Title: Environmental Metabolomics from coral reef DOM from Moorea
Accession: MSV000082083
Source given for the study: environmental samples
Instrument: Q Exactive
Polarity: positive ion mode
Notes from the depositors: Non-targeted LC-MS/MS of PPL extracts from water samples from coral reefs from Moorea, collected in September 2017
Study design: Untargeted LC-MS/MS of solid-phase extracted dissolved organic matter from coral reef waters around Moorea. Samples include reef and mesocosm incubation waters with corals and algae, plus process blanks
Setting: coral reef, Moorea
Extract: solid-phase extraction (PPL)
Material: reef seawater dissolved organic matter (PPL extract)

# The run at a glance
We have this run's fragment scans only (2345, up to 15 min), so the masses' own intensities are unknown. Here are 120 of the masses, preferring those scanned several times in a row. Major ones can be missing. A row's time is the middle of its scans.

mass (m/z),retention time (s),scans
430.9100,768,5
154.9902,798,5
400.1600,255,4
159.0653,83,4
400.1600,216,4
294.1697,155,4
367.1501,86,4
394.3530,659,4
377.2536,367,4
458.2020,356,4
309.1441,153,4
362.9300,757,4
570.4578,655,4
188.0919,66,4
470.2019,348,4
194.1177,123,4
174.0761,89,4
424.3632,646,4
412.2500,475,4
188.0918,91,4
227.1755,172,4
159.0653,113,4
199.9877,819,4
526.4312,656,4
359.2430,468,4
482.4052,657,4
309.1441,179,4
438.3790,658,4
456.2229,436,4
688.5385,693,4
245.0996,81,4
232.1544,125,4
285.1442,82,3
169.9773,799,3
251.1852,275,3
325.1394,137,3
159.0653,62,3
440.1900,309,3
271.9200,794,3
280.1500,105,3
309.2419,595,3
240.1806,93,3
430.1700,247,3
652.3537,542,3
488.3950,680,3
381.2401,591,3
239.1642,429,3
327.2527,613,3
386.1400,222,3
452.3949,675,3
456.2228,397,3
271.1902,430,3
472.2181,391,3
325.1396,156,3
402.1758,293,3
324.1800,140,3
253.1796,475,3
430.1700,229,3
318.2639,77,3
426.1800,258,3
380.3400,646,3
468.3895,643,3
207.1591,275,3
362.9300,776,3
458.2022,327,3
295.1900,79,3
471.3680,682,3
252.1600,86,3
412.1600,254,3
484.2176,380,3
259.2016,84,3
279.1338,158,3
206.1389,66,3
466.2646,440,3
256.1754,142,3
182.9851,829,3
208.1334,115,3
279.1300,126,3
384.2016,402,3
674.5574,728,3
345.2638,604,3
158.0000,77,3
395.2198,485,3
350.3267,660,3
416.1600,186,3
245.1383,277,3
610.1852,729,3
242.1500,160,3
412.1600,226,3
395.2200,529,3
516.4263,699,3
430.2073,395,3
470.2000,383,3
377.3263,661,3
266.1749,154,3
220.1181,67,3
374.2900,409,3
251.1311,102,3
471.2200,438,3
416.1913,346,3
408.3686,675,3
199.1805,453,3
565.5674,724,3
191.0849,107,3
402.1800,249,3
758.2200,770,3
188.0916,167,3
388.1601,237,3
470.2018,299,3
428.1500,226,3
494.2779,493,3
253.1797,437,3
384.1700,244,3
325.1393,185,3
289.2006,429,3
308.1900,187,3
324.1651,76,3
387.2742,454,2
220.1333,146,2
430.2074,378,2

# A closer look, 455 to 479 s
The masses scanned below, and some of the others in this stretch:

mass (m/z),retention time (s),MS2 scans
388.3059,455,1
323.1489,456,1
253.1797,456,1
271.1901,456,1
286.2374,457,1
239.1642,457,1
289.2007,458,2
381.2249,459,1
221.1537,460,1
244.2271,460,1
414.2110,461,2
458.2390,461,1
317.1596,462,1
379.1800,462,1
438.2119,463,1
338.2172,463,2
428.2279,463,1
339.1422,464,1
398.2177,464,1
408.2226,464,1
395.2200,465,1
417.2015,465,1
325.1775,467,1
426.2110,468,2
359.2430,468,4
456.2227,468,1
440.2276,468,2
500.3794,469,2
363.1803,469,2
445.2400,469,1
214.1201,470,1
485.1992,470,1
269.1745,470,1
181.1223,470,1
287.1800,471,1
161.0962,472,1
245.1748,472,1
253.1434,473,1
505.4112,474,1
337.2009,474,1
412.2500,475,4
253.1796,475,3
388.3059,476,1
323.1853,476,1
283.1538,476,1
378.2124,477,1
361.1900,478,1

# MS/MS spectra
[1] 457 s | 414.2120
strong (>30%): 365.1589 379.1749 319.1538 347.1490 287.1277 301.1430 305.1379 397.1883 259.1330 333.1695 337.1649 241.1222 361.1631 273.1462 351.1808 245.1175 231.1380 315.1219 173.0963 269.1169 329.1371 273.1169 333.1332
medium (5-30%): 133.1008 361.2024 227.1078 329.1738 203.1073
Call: Ion C20H32NO8+, likely [M+NH4]+ of C20H28O8; structure open.

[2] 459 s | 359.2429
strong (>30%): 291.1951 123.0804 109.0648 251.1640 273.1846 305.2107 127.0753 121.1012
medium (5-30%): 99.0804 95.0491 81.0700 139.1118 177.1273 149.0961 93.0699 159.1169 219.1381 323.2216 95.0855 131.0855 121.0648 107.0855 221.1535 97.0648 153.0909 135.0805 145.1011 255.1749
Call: Fragment formulas: 291.1951 C18H27O3+, 273.1846 C18H25O2+, 123.0804 C8H11O+, 109.0648 C7H9O+. Ion C19H35O6+, likely [M+H]+ of C19H34O6; structure open.

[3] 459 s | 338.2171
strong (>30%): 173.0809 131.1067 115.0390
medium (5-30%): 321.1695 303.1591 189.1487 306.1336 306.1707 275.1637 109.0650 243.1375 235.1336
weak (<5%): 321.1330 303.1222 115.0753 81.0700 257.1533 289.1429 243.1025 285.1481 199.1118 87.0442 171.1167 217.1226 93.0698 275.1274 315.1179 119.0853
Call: Assigned product ions: 235.1336 C14H19O3+, 189.1487 C10H21O3+, 173.0809 C8H13O4+, 131.1067 C7H15O2+, 115.0390 C5H7O3+, 109.0650 C7H9O+. Ion C15H32NO7+, likely [M+NH4]+ of C15H28O7; structure open.

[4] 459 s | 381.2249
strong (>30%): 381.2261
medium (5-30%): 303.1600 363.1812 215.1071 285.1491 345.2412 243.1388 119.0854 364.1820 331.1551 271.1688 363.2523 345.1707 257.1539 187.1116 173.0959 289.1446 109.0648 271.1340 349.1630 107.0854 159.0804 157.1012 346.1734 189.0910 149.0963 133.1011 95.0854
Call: Ion C19H34NaO6+, likely [M+Na]+ of C19H34O6; structure open. Another ion of the same compound would help confirm this.

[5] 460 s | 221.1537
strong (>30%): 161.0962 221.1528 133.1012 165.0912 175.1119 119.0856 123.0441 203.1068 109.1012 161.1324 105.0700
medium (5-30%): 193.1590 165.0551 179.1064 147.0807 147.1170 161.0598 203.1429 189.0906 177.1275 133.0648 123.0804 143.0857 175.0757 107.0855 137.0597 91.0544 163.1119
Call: Peaks explained: 165.0912 C10H13O2+, 161.0962 C11H13O+, 133.1012 C10H13+. Ion formula C14H21O2+; adduct and structure open.

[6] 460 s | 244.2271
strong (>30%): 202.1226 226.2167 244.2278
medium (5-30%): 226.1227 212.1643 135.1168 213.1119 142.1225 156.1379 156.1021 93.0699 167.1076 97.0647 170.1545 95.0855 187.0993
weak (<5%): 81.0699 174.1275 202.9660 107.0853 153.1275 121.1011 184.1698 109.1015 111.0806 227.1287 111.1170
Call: Assigned product ions: 226.2167 C14H28NO+, 156.1379 C9H18NO+, 142.1225 C8H16NO+, 93.0699 C7H9+. Ion C14H30NO2+, likely [M+H]+ of C14H29NO2; structure open.

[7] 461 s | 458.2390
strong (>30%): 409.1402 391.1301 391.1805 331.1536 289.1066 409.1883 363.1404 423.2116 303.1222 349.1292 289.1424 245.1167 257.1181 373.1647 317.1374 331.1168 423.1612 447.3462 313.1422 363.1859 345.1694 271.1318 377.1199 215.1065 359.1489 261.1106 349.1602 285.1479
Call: Ion formula probably C22H36NO9+. This spectrum alone may not be enough to confirm it.

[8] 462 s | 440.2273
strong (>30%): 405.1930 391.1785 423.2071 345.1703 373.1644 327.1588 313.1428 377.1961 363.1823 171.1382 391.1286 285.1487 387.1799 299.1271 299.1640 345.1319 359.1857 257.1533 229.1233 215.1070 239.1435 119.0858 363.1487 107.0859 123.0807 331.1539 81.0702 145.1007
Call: Fragment formulas: 373.1644 C21H25O6+, 345.1703 C20H25O5+, 327.1588 C20H23O4+, 313.1428 C19H21O4+. Ion C22H34NO8+, likely [M+NH4]+ of C22H30O8; structure open.

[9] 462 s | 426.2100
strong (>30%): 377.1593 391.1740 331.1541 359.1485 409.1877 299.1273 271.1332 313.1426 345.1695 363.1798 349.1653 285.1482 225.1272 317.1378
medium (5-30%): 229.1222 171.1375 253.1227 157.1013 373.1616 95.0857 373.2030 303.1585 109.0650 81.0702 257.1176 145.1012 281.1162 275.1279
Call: Assigned product ions: 391.1740 C21H27O7+, 377.1593 C20H25O7+. Ion C21H32NO8+, likely [M+NH4]+ of C21H28O8; structure open.

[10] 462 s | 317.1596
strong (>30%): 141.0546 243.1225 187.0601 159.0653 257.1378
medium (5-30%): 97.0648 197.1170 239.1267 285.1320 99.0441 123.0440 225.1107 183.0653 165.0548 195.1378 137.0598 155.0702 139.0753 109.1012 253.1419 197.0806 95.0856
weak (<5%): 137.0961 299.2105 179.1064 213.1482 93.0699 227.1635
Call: Fragment formulas: 243.1225 C12H19O5+, 187.0601 C8H11O5+, 141.0546 C7H9O3+. Ion C15H25O7+, likely [M+H]+ of C15H24O7; structure open.

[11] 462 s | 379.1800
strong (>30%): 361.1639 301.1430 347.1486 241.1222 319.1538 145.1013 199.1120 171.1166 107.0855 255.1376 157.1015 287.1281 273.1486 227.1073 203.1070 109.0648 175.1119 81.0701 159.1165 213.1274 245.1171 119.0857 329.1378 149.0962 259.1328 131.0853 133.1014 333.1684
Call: Probably not a sample metabolite as such: calcium adduct ion, CaC16H34NO4Cl+.

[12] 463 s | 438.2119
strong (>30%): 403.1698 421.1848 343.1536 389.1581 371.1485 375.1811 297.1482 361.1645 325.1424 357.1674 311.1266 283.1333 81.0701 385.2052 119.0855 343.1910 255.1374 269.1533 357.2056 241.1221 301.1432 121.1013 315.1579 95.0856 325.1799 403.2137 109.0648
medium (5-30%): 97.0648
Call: Assigned ions: 421.1848 C22H29O8+, 389.1581 C21H25O7+, 343.1536 C20H23O5+. Ion C22H32NO8+, likely [M+NH4]+ of C22H28O8; structure open. Class: Prenol lipids.

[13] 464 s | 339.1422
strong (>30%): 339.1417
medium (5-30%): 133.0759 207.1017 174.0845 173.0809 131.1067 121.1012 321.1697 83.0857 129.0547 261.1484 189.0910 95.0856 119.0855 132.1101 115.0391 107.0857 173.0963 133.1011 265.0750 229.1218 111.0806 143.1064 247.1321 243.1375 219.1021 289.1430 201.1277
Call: Comes out with scan 10, and together they fit one molecule, C15H24O7, as [M+H]+ there and [M+Na]+ here. That would make the ion C15H24NaO7+.

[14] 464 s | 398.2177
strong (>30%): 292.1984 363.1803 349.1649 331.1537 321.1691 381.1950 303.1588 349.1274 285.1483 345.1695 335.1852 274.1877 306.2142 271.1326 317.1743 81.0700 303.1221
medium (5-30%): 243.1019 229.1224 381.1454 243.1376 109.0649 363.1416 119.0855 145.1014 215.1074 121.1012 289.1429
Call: Fragments: 363.1803 C20H27O6+, 349.1649 C19H25O6+, 331.1537 C19H23O5+, 321.1691 C18H25O5+, 303.1588 C18H23O4+, 285.1483 C18H21O3+. Ion C20H32NO7+, likely [M+NH4]+ of C20H28O7; structure open.

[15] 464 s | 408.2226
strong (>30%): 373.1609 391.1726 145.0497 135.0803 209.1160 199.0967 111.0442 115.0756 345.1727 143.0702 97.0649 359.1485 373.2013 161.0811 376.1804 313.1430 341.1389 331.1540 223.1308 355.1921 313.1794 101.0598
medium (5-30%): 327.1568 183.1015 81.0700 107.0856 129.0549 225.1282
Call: Ion C18H34NO9+, likely [M+NH4]+ of C18H30O9; structure open. A better scan would help confirm this.

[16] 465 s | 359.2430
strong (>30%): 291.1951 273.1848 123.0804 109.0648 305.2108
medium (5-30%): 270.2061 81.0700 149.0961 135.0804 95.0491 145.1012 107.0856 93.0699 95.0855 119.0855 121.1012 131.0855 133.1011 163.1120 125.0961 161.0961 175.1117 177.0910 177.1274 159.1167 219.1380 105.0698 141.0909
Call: Assigned ions: 291.1951 C18H27O3+, 273.1848 C18H25O2+. Ion C19H35O6+, likely [M+H]+ of C19H34O6; structure open.

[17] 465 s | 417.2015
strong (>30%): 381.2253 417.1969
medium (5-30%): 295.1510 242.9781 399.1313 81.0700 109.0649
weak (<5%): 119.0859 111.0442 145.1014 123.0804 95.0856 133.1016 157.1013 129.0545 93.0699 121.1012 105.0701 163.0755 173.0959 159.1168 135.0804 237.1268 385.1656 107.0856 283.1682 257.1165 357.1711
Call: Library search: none. Formula: undetermined. Neutral losses: HCl to 381.2253. By mass alone: 109.0649 C7H9O+, 81.0700 C6H9+.

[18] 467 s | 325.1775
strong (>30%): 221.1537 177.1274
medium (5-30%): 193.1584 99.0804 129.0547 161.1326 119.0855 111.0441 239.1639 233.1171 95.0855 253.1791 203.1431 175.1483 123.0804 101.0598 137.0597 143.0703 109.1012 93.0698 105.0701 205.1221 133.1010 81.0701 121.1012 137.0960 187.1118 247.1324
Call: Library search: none. Tentative formulas, best first: C14H30O6P+, score 0.41; C19H26NaO3+, score 0.17. By mass alone: 161.1326 C12H17+, 129.0547 C6H9O3+, 119.0855 C9H11+, 111.0441 C6H7O2+, 99.0804 C6H11O+.

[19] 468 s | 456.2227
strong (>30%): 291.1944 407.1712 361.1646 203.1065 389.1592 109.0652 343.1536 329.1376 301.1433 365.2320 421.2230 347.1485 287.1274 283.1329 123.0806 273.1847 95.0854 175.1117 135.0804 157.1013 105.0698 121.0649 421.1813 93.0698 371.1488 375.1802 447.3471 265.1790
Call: Fragment formulas: 407.1712 C21H27O8+, 389.1592 C21H25O7+, 361.1646 C20H25O6+, 343.1536 C20H23O5+, 203.1065 C13H15O2+, 109.0652 C7H9O+. Ion formula probably C22H34NO9+.

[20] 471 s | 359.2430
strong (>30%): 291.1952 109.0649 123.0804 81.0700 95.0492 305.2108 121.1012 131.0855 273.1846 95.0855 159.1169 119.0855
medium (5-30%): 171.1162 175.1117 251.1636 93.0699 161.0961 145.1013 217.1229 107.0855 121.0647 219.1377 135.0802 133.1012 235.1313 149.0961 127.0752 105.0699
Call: Ion C19H35O6+, likely [M+H]+ of C19H34O6; structure open.

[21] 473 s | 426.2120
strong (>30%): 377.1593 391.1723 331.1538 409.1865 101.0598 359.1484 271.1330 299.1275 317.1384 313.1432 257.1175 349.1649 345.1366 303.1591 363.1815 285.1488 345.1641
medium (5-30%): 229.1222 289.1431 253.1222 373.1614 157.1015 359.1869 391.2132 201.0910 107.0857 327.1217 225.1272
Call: Fragment formulas: 377.1593 C20H25O7+, 331.1538 C19H23O5+. Ion C21H32NO8+, likely [M+NH4]+ of C21H28O8; structure open.

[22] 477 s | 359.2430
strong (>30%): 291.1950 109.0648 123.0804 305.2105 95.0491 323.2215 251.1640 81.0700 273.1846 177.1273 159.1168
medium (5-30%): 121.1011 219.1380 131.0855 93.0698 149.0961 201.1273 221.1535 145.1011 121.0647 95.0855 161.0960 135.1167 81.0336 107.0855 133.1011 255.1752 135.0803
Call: Fragments: 291.1950 C18H27O3+, 123.0804 C8H11O+, 109.0648 C7H9O+. Ion C19H35O6+, likely [M+H]+ of C19H34O6; structure open.

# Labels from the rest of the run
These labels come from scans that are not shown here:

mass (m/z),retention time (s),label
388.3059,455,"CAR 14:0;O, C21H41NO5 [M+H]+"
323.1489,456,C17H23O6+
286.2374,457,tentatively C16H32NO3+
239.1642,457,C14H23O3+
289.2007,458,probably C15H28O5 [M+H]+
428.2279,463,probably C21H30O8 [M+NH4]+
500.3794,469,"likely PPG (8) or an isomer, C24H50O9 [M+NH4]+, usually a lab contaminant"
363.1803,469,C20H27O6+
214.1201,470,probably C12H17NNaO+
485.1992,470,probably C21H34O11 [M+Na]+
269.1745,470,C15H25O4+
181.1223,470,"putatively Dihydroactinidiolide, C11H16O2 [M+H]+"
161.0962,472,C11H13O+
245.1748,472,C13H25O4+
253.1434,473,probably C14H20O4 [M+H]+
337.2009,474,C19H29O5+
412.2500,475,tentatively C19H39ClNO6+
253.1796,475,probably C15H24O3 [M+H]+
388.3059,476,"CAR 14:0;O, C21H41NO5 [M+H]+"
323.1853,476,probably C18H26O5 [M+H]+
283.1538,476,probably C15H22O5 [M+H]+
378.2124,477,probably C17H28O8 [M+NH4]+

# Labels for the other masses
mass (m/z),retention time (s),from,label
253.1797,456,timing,probably [M+H-2H2O]+ of the molecule that gives 289.2007 (C15H28O5)
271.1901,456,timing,probably [M+H-H2O]+ of the molecule that gives 289.2007 (C15H28O5)
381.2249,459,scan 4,probably C19H34O6 [M+Na]+
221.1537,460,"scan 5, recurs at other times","C14H21O2+ (perhaps background, or a peak's tail)"
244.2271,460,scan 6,probably C14H29NO2 [M+H]+
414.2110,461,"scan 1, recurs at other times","probably C20H28O8 [M+NH4]+ (perhaps background, or a peak's tail)"
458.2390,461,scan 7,tentatively C22H36NO9+
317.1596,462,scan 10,probably C15H24O7 [M+H]+
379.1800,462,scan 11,probably a calcium adduct ion
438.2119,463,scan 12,probably C22H28O8 [M+NH4]+
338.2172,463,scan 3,probably C15H28O7 [M+NH4]+
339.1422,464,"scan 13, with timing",probably [M+Na]+ of the molecule that gives 317.1596 (C15H24O7)
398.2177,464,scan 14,probably C20H28O7 [M+NH4]+
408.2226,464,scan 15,probably C18H30O9 [M+NH4]+
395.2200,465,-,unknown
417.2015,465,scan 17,unknown
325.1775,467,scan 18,unknown
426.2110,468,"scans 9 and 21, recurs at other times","probably C21H28O8 [M+NH4]+ (perhaps background, or a peak's tail)"
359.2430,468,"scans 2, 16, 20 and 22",probably C19H34O6 [M+H]+
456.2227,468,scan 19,tentatively C22H34NO9+
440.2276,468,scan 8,probably C22H30O8 [M+NH4]+
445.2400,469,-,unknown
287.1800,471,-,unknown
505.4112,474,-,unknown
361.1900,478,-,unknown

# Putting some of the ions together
- At 458 s, 3 masses probably come from one molecule, C15H28O5: 289.2007 [M+H]+, 271.1901 [M+H-H2O]+ and 253.1797 [M+H-2H2O]+.
- At 462 s, 2 masses probably come from one molecule, C15H24O7: 317.1596 [M+H]+ and 339.1422 [M+Na]+.